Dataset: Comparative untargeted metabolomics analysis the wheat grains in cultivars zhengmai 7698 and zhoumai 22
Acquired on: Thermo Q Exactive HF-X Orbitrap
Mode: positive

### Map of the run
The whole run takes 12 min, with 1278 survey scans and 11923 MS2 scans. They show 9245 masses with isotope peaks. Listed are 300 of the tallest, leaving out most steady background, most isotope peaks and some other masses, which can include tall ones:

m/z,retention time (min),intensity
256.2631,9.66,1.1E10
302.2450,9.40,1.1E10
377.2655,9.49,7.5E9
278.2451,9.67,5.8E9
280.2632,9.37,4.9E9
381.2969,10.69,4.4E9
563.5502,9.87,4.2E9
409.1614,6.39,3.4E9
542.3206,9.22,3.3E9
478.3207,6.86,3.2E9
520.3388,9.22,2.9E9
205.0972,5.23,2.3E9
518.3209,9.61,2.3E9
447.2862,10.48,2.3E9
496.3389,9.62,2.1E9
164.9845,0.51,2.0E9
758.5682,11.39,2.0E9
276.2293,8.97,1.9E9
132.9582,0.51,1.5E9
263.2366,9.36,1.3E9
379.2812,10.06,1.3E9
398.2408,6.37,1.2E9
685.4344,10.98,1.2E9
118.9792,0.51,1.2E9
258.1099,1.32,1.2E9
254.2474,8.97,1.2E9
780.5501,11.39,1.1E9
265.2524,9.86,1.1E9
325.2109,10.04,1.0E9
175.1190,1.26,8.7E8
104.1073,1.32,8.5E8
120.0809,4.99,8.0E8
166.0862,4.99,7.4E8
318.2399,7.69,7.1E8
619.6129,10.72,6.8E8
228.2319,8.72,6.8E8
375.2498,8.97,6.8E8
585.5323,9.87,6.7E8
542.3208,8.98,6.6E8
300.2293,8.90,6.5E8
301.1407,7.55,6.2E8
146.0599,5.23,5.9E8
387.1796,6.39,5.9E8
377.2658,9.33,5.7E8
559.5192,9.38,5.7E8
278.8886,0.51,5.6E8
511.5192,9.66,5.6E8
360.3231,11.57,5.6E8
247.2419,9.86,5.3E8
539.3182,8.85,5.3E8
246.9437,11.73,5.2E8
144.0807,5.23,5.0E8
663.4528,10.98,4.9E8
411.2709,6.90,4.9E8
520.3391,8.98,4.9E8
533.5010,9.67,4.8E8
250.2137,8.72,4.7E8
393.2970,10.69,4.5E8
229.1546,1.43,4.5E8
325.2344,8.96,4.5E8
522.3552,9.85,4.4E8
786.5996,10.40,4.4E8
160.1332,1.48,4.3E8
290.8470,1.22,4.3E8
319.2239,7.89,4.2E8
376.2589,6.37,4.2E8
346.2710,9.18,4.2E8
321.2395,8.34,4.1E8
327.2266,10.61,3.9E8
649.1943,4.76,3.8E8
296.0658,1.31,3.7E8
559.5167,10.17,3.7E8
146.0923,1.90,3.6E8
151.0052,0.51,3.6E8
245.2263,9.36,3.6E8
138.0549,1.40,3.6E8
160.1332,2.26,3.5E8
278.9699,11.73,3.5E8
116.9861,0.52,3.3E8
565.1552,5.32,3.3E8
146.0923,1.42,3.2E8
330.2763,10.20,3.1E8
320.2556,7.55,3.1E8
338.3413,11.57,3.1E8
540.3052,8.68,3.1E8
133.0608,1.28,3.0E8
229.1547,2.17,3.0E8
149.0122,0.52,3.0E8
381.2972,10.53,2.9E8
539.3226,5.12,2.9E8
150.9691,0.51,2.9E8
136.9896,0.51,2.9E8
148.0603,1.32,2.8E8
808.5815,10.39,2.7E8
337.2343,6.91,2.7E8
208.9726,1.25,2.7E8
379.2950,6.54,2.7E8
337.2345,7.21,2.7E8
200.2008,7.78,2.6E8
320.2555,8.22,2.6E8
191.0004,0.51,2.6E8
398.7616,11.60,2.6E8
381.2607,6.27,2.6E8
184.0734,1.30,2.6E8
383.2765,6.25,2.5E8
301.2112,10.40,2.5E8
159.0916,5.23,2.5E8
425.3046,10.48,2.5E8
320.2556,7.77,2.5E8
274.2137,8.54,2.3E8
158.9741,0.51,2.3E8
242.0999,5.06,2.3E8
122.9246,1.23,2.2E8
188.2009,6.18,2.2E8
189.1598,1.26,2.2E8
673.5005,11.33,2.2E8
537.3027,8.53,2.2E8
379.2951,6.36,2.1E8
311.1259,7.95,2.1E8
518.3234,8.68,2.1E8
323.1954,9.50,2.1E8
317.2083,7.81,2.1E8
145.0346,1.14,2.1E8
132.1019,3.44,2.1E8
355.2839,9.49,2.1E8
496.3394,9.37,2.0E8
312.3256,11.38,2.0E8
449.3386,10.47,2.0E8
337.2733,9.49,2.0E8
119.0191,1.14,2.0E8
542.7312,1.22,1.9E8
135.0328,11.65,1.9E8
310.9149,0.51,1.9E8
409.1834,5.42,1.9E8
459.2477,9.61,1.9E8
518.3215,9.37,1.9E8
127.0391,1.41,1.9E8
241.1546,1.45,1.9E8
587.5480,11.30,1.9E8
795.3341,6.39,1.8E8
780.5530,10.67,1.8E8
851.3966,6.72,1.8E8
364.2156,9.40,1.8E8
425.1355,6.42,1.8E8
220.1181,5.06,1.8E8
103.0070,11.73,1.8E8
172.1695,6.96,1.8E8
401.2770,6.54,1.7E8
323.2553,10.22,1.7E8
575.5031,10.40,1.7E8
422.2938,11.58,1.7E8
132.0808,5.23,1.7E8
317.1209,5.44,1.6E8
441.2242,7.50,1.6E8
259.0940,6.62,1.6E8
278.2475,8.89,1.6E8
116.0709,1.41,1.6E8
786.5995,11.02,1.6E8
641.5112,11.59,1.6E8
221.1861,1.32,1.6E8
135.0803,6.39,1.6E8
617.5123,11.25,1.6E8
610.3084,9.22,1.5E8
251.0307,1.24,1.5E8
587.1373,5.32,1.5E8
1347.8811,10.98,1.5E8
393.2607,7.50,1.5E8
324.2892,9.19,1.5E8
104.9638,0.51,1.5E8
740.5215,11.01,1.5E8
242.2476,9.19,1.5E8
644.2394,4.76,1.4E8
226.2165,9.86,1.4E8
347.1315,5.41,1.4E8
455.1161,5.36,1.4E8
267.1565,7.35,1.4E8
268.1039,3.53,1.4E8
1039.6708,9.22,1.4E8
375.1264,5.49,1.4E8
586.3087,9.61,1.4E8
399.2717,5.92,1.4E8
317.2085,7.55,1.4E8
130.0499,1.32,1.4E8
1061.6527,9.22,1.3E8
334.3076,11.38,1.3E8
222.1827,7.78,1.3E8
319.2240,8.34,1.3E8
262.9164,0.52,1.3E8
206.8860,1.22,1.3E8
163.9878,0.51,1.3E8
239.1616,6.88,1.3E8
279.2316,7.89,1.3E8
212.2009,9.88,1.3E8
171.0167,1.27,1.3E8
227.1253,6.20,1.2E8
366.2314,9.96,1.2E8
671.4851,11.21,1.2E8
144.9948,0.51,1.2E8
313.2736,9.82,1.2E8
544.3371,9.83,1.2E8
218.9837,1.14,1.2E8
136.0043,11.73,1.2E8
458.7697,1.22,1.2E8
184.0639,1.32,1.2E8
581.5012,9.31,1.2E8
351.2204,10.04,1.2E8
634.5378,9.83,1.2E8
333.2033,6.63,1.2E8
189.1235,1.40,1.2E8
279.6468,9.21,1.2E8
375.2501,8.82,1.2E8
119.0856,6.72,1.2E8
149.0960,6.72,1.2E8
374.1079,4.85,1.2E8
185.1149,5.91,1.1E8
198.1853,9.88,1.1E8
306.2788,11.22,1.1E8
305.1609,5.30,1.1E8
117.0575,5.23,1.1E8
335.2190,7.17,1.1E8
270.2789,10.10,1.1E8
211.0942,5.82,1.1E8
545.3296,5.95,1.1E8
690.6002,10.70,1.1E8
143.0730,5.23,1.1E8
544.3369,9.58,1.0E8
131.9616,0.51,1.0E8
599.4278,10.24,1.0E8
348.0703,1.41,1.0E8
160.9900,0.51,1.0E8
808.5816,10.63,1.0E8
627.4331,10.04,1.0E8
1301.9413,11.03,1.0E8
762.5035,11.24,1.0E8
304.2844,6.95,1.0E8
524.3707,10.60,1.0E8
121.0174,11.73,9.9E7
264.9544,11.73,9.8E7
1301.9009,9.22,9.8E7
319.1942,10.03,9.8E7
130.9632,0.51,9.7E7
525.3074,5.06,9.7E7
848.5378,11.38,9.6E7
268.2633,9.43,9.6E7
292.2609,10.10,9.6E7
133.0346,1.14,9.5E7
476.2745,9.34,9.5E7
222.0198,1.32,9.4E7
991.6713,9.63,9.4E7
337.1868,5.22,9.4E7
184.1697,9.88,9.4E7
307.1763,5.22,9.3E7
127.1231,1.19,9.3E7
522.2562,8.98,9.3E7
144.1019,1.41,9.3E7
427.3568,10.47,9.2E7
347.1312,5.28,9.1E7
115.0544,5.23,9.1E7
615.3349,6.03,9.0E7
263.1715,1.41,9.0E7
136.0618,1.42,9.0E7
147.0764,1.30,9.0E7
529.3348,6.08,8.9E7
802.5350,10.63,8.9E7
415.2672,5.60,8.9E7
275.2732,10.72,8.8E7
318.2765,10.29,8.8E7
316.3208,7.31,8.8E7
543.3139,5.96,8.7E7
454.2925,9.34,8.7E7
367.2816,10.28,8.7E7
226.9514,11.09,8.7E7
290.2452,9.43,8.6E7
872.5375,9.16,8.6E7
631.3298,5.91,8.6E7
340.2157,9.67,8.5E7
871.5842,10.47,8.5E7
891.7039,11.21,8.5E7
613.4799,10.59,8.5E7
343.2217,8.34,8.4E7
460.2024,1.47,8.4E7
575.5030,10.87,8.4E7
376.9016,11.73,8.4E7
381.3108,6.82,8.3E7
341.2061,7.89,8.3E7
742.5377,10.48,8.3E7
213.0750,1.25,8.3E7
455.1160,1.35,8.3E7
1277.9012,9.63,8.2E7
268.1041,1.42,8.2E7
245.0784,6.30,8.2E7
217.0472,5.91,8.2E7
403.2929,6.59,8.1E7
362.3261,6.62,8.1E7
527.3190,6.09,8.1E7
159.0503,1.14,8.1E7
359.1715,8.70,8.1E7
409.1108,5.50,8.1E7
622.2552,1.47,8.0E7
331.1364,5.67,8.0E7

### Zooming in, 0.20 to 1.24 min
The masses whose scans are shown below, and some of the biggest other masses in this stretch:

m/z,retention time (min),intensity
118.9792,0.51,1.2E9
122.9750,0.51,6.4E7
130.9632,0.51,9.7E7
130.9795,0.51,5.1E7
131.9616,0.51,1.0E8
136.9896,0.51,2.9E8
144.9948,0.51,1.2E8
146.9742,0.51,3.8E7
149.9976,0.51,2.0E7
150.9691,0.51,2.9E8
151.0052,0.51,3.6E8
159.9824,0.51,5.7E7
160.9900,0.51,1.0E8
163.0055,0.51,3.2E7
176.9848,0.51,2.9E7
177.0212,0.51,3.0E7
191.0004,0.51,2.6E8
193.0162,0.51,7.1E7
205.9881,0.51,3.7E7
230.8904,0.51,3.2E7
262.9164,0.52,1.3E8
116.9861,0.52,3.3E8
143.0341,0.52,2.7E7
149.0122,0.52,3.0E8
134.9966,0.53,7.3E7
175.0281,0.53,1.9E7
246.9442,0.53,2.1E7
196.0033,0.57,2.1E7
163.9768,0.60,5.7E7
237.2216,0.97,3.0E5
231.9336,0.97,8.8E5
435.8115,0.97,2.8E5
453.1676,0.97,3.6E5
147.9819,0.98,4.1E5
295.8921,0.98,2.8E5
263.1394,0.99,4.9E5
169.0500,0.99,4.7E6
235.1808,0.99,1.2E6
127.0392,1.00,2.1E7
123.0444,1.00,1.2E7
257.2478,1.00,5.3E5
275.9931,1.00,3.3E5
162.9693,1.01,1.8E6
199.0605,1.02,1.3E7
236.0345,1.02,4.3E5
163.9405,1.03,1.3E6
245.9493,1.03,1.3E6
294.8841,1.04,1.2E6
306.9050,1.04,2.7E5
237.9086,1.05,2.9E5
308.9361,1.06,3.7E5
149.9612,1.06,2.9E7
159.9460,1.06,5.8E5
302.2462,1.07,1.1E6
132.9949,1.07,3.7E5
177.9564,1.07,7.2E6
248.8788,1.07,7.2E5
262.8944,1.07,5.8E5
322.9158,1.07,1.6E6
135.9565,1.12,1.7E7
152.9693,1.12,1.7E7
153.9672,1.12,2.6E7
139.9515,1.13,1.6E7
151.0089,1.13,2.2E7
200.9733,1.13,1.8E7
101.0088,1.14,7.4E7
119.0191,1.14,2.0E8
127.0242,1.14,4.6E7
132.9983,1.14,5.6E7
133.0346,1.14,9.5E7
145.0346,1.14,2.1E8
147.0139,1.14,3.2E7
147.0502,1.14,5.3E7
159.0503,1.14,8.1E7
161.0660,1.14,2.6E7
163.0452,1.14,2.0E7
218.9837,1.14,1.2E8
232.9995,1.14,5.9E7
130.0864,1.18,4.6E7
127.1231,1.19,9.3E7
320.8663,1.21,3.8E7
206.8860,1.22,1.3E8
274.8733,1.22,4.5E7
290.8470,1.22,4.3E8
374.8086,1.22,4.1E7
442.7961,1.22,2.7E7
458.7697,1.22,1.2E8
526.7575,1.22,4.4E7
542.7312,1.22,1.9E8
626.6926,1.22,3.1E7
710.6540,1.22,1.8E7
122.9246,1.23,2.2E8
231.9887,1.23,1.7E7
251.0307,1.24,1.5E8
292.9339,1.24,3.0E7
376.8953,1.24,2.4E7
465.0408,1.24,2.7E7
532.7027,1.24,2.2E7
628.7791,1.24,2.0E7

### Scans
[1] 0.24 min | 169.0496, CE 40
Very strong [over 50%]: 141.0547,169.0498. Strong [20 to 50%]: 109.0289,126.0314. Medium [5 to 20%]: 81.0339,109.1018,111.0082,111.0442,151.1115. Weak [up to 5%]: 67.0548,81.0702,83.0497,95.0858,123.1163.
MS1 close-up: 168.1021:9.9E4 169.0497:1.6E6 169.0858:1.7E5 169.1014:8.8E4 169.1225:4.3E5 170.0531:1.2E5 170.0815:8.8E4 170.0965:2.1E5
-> Likely formula C8H8O4 ([M+H]+, ion C8H9O4+). Estimated probability 0.82.
Peaks: 169.0498: C8H9O4+ (precursor); 141.0547: C7H9O3+; 126.0314: C6H6O3+•; 111.0442: C6H7O2+; 111.0082: C5H3O3+; 109.0289: C6H5O2+; 81.0702: C6H9+; 81.0339: C5H5O+; 67.0548: C5H7+

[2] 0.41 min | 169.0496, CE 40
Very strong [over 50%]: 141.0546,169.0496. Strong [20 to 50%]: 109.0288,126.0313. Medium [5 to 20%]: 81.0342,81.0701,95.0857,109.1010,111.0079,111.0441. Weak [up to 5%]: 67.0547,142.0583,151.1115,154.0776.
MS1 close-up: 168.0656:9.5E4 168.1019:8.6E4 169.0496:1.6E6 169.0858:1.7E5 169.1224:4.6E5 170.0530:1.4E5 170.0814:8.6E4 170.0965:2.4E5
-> Likely formula C8H8O4 ([M+H]+, ion C8H9O4+). Estimated probability 0.81.
Peaks: 169.0496: C8H9O4+ (precursor); 141.0546: C7H9O3+; 126.0313: C6H6O3+•; 111.0441: C6H7O2+; 111.0079: C5H3O3+; 109.0288: C6H5O2+; 81.0701: C6H9+; 81.0342: C5H5O+; 67.0547: C5H7+

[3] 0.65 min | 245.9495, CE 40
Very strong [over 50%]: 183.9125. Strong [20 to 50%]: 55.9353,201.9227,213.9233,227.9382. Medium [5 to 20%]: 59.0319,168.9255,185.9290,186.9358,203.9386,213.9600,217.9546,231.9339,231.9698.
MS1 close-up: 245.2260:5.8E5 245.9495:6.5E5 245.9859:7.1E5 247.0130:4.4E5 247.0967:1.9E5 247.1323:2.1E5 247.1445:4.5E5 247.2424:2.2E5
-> Likely inorganic or metal-containing ion. Estimated probability 0.80. The spectrum may be mixed.

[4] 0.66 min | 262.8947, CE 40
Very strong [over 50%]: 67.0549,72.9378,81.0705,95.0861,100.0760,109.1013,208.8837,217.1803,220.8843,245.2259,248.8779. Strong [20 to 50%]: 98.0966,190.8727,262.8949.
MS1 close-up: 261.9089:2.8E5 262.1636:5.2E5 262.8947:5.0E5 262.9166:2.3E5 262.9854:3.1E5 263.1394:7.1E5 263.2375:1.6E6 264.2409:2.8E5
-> Losses from the precursor: C2H2O to 220.8843. Formula: undetermined. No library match. The spectrum may be mixed.

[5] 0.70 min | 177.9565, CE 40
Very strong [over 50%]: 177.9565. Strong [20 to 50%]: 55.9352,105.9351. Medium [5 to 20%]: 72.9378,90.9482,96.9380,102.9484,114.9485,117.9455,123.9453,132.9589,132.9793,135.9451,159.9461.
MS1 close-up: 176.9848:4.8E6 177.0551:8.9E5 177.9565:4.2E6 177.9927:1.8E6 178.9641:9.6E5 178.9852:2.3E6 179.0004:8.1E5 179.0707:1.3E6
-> Likely inorganic or metal-containing ion. Estimated probability 0.80.

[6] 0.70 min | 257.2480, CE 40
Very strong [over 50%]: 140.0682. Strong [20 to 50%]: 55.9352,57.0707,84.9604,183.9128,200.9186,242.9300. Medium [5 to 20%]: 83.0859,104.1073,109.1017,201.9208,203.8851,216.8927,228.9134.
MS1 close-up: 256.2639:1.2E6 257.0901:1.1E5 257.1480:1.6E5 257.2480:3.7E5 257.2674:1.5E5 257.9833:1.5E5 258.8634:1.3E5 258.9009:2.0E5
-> Tentative composition C16H33O2+. This scan alone may not settle the call. Much of the strong signal is not assigned to this ion. The spectrum may be mixed.

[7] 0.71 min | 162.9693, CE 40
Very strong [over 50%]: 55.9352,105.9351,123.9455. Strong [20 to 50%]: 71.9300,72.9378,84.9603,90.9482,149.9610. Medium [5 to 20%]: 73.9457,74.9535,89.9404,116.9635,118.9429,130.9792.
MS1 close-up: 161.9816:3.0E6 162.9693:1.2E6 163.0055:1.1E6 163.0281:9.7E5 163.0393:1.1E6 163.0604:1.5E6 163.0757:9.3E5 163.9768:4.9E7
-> Likely inorganic or metal-containing ion. Estimated probability 0.80. The spectrum may be mixed.

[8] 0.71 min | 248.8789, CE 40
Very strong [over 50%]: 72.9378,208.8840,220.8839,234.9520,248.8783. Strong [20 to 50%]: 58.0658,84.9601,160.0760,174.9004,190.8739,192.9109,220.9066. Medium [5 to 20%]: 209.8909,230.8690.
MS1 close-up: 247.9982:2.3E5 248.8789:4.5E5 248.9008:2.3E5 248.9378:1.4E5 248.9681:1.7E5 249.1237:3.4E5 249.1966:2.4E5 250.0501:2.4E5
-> Likely inorganic or metal-containing ion. Estimated probability 0.80. The spectrum may be mixed.

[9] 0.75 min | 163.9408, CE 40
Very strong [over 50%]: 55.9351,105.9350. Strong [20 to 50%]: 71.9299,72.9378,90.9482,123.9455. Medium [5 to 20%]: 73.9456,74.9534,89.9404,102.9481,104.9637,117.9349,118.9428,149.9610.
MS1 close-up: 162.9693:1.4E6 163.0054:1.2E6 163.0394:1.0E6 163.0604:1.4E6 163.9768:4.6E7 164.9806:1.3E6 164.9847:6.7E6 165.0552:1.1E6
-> Likely inorganic or metal-containing ion. Estimated probability 0.80. The spectrum may be mixed.

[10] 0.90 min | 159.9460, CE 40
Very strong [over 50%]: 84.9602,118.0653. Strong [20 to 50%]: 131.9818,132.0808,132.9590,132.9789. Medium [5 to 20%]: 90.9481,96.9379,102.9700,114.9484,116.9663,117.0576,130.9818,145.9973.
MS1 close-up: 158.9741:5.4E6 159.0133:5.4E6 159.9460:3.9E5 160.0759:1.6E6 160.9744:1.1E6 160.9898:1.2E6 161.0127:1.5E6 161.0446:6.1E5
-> Likely inorganic or metal-containing ion. Estimated probability 0.80. The spectrum may be mixed.

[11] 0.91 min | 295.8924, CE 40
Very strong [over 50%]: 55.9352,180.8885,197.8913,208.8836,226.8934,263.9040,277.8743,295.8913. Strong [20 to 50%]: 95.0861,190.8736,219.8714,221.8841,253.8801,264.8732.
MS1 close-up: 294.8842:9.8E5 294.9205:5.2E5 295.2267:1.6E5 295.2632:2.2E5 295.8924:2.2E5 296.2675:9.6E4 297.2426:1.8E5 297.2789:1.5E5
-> Likely inorganic or metal-containing ion. Estimated probability 0.80. The spectrum may be mixed.

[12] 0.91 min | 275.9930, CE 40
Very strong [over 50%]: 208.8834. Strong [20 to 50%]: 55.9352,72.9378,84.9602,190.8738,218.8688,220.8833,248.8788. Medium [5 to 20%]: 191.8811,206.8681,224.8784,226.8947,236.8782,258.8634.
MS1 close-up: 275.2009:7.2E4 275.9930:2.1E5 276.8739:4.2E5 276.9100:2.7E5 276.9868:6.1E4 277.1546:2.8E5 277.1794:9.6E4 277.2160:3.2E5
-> Likely inorganic or metal-containing ion. Estimated probability 0.80.

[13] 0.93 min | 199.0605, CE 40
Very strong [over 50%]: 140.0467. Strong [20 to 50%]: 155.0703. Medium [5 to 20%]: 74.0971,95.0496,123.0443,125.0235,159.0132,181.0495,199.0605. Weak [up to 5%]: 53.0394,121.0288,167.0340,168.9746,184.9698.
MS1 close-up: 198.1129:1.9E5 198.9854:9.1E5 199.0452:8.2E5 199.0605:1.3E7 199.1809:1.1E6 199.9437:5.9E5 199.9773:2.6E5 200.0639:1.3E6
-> [M+H]+, C9H10O5, COc1cc(C(=O)O)cc(OC)c1O, Syringic acid [level 2]. Class: Benzene and substituted derivatives.
Peaks: 199.0605: C9H11O5+ (precursor); 181.0495: C9H9O4+; 167.0340: C8H7O4+; 155.0703: C8H11O3+; 140.0467: C7H8O3+•; 125.0235: C6H5O3+; 123.0443: C7H7O2+; 121.0288: C7H5O2+; 95.0496: C6H7O+

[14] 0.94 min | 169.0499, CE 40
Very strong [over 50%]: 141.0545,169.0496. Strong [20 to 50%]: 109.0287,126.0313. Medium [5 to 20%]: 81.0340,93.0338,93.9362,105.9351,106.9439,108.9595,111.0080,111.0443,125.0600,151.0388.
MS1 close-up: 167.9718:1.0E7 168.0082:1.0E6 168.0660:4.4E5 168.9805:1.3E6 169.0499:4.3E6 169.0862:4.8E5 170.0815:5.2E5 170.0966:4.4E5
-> Likely formula C8H8O4 ([M+H]+, ion C8H9O4+). Estimated probability 0.80.
Peaks: 169.0496: C8H9O4+ (precursor); 151.0388: C8H7O3+; 141.0545: C7H9O3+; 126.0313: C6H6O3+•; 125.0600: C7H9O2+; 111.0443: C6H7O2+; 111.0080: C5H3O3+; 109.0287: C6H5O2+; 93.0338: C6H5O+; 81.0340: C5H5O+

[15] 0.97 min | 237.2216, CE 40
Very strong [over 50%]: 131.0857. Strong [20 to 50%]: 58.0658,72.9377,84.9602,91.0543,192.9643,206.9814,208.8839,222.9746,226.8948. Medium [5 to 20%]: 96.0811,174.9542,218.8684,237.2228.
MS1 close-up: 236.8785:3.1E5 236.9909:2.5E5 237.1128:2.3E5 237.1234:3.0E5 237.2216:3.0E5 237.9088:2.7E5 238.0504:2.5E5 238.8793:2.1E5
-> Formula: undetermined. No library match. The spectrum may be mixed.

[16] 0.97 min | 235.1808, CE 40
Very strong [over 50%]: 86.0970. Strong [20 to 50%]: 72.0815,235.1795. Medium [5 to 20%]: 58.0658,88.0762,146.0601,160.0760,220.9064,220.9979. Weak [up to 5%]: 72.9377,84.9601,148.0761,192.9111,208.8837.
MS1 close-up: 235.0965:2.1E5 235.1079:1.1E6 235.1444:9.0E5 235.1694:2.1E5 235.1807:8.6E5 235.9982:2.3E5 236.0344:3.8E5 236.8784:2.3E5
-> Likely formula C14H22N2O ([M+H]+, ion C14H23N2O+). Estimated probability 0.89. Class: Carboxylic acids and derivatives. The spectrum may be mixed.
Peaks: 235.1795: C14H23N2O+ (precursor); 88.0762: C4H10NO+; 86.0970: C5H12N+; 72.0815: C4H10N+; 58.0658: C3H8N+

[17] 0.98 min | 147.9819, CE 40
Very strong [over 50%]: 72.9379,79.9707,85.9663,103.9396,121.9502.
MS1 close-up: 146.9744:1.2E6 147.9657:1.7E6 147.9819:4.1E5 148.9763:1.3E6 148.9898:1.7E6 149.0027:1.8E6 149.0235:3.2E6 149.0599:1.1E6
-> Likely inorganic or metal-containing ion. Estimated probability 0.65. The spectrum may be mixed.

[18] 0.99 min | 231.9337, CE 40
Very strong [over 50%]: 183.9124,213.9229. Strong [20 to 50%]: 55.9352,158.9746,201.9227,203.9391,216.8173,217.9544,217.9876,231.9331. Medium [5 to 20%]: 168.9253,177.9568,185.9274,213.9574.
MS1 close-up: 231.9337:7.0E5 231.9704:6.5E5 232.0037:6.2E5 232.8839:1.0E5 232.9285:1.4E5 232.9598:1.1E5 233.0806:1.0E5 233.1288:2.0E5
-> Likely inorganic or metal-containing ion. Estimated probability 0.80. The spectrum may be mixed.

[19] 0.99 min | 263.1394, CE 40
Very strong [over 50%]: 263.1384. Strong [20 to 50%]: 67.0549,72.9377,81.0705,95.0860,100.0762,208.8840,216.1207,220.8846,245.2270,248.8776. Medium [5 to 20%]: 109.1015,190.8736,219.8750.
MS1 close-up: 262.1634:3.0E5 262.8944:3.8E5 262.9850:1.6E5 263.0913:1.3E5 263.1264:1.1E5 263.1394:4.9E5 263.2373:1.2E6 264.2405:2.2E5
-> Tentative composition C14H19N2O3+. The call may need more than this one scan. The spectrum may be mixed.

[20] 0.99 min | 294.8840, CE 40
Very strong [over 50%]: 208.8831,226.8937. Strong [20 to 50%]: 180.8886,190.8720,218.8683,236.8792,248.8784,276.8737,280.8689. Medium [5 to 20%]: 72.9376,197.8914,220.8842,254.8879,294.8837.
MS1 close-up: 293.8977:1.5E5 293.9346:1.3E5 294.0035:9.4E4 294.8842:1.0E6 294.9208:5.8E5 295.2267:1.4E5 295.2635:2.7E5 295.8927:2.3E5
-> Likely inorganic or metal-containing ion. Estimated probability 0.80. The spectrum may be mixed.

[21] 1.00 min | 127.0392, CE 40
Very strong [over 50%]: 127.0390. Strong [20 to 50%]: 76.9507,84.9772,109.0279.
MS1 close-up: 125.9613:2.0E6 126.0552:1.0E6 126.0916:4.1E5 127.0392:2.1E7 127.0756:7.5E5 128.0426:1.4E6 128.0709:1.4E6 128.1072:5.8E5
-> Composition C6H7O3+; not identified further.

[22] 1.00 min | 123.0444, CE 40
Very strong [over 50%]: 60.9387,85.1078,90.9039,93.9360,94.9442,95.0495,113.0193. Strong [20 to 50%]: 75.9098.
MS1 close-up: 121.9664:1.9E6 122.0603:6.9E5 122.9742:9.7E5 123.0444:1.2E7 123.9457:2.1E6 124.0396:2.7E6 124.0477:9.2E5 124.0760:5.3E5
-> Composition C7H7O2+; not identified further. Possibly formed in the source. Much of the strong signal is not assigned to this ion.

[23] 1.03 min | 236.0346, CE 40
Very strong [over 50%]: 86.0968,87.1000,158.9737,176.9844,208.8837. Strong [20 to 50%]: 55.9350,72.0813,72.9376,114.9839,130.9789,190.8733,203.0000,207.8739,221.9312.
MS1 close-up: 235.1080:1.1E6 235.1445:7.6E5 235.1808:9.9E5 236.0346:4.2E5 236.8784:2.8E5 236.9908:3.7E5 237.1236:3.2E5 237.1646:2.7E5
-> Likely inorganic or metal-containing ion. Estimated probability 0.80. The spectrum may be mixed.

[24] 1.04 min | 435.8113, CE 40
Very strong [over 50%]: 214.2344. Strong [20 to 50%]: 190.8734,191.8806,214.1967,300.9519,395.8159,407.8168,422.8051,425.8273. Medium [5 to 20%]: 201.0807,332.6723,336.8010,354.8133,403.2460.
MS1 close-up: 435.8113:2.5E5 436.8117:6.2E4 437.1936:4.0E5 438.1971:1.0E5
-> Likely inorganic or metal-containing ion. Estimated probability 0.65.

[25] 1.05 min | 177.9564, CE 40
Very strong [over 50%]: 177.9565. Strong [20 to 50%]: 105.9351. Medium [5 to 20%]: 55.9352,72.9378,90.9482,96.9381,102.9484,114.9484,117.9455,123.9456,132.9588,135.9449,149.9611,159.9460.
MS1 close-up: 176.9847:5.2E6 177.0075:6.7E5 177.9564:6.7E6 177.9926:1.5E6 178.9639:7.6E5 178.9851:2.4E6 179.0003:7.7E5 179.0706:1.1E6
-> Likely inorganic or metal-containing ion. Estimated probability 0.80.

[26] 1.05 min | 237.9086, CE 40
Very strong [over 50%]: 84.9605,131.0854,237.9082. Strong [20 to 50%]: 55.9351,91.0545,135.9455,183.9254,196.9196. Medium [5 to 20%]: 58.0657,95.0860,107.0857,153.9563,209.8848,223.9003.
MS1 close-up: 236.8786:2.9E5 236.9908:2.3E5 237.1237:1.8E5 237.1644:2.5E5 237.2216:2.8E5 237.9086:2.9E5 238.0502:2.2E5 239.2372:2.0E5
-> Likely inorganic or metal-containing ion. Estimated probability 0.65. The spectrum may be mixed.

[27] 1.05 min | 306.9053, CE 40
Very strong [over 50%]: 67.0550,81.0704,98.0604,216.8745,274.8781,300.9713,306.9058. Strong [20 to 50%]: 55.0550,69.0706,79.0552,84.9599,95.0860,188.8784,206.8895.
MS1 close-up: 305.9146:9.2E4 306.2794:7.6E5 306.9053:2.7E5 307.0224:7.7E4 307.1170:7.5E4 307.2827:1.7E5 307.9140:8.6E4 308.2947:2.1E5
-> Small ions: 98.0604 C5H8NO+, 95.0860 C7H11+, 81.0704 C6H9+, 79.0552 C6H7+, 69.0706 C5H9+, 67.0550 C5H7+, 55.0550 C4H7+. Formula: undetermined. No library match. The spectrum may be mixed.

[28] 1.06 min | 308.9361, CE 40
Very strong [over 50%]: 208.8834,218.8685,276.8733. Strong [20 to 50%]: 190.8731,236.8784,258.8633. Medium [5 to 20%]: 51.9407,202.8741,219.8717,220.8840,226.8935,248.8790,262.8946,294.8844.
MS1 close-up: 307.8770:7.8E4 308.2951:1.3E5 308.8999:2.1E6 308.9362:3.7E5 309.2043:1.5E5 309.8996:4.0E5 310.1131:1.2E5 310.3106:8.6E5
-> Likely inorganic or metal-containing ion. Estimated probability 0.80. The spectrum may be mixed.

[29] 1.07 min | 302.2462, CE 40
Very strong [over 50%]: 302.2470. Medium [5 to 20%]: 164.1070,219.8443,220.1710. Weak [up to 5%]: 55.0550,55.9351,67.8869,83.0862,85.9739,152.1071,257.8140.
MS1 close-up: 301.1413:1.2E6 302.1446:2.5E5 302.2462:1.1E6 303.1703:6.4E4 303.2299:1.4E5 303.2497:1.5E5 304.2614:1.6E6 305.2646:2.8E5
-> Small ions: 83.0862 C6H11+, 55.0550 C4H7+. Formula: undetermined. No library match.

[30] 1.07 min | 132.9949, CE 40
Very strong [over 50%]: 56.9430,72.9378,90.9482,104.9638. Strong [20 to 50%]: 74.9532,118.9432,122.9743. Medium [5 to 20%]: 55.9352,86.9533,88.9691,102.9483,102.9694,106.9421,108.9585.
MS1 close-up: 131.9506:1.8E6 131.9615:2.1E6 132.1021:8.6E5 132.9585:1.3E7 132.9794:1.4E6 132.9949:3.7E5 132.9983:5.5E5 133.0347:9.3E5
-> Likely inorganic or metal-containing ion. Estimated probability 0.80. The spectrum may be mixed.

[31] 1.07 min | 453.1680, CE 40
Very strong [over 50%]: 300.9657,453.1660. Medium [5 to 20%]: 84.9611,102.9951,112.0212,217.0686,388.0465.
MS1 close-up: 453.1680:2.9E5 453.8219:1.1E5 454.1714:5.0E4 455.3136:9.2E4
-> Tentative composition C24H30KO6+. Another ion of the same compound would help confirm this.

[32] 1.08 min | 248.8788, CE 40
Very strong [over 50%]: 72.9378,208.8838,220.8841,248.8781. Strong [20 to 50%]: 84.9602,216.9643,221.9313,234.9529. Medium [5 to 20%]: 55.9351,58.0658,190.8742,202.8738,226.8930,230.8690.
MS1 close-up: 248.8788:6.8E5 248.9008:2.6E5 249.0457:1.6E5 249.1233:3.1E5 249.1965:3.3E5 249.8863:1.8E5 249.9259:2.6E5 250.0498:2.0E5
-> Likely inorganic or metal-containing ion. Estimated probability 0.80. The spectrum may be mixed.

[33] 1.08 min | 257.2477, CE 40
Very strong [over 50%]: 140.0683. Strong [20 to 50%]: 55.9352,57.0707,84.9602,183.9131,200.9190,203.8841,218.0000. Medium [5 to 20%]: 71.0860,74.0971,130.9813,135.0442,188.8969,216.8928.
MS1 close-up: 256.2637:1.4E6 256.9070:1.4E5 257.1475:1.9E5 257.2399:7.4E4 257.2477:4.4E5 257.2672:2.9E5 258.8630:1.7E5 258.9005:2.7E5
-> Tentative composition C16H33O2+. Much of the strong signal is not assigned to this ion. The spectrum may be mixed.

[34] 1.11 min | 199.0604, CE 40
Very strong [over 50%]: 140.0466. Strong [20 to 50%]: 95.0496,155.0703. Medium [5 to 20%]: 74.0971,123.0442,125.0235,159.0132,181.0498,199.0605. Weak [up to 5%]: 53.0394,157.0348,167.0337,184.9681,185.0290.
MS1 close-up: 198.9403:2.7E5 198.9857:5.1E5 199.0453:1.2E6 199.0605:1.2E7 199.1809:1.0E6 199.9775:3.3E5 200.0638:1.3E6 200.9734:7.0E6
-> Level 2: Syringic acid | C9H10O5 | [M+H]+ | COc1cc(C(=O)O)cc(OC)c1O. Belongs to Benzene and substituted derivatives.
Peaks: 199.0605: C9H11O5+ (precursor); 181.0498: C9H9O4+; 167.0337: C8H7O4+; 155.0703: C8H11O3+; 140.0466: C7H8O3+•; 125.0235: C6H5O3+; 123.0442: C7H7O2+; 95.0496: C6H7O+; 53.0394: C4H5+

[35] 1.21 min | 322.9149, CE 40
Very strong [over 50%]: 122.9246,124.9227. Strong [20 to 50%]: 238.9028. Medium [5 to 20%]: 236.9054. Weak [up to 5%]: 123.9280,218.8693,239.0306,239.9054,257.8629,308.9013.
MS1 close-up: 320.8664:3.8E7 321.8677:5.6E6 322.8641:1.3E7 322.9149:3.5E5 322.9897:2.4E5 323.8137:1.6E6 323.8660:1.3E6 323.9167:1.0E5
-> Likely inorganic or metal-containing ion. Estimated probability 0.65. The spectrum may be mixed.

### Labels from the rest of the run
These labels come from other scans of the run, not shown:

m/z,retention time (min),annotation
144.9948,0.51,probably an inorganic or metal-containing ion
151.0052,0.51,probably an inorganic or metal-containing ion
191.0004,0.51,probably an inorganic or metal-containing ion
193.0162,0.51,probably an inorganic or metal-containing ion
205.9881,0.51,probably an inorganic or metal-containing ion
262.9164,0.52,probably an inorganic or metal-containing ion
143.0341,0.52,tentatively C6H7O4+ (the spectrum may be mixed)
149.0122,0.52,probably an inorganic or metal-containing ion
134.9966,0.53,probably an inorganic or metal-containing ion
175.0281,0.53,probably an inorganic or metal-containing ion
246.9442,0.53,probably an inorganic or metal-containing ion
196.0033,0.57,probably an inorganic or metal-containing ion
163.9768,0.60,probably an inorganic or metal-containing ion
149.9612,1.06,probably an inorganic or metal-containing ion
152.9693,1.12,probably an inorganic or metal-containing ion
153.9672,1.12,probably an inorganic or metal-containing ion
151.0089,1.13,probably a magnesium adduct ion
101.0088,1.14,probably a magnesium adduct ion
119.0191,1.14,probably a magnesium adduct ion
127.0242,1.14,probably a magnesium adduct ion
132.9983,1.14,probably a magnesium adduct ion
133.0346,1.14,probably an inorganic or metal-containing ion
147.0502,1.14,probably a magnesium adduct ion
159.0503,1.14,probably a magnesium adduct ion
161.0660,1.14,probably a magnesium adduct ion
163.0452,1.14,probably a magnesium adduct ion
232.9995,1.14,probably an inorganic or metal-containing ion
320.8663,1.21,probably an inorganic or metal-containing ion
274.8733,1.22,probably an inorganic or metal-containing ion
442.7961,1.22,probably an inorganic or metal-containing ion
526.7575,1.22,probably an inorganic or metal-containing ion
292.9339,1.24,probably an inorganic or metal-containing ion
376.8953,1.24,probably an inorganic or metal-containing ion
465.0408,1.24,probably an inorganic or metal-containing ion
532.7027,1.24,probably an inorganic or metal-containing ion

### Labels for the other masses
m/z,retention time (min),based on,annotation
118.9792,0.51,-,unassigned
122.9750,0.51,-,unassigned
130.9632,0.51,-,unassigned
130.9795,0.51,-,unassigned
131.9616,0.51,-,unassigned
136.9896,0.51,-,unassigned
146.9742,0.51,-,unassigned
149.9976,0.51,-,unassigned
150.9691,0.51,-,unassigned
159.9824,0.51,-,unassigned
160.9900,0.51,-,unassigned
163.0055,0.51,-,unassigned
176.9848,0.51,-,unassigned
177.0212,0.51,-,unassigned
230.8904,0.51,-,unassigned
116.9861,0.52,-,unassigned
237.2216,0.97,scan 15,unassigned
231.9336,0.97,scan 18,probably an inorganic or metal-containing ion
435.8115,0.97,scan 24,probably an inorganic or metal-containing ion
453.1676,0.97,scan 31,tentatively C24H30KO6+
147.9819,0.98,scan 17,probably an inorganic or metal-containing ion
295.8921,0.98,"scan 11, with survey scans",probably an isotope peak of 294.8841
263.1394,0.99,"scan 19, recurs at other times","tentatively C14H19N2O3+ (the spectrum may be mixed) (perhaps background, or a peak's tail)"
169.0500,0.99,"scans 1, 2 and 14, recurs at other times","probably C8H8O4 [M+H]+ (perhaps background, or a peak's tail)"
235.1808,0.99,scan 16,probably C14H22N2O [M+H]+ (the spectrum may be mixed)
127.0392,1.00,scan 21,probably C6H7O3+
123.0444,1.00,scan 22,probably C7H7O2+ (the spectrum may be mixed)
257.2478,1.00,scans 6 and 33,tentatively C16H33O2+ (the spectrum may be mixed)
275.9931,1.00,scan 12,probably an inorganic or metal-containing ion
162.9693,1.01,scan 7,probably an inorganic or metal-containing ion
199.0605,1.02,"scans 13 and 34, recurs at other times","putatively Syringic acid, C9H10O5 [M+H]+ (perhaps background, or a peak's tail)"
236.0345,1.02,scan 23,probably an inorganic or metal-containing ion
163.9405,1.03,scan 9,probably an inorganic or metal-containing ion
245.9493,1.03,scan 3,probably an inorganic or metal-containing ion
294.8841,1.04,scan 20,probably an inorganic or metal-containing ion
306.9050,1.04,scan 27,unassigned
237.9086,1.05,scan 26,probably an inorganic or metal-containing ion
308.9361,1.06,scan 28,probably an inorganic or metal-containing ion
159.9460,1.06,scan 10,probably an inorganic or metal-containing ion
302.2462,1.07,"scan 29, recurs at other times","unassigned (perhaps background, or a peak's tail)"
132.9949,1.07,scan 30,probably an inorganic or metal-containing ion
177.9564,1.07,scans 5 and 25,probably an inorganic or metal-containing ion
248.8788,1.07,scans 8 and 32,probably an inorganic or metal-containing ion
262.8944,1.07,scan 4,unassigned
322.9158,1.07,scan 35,probably an inorganic or metal-containing ion
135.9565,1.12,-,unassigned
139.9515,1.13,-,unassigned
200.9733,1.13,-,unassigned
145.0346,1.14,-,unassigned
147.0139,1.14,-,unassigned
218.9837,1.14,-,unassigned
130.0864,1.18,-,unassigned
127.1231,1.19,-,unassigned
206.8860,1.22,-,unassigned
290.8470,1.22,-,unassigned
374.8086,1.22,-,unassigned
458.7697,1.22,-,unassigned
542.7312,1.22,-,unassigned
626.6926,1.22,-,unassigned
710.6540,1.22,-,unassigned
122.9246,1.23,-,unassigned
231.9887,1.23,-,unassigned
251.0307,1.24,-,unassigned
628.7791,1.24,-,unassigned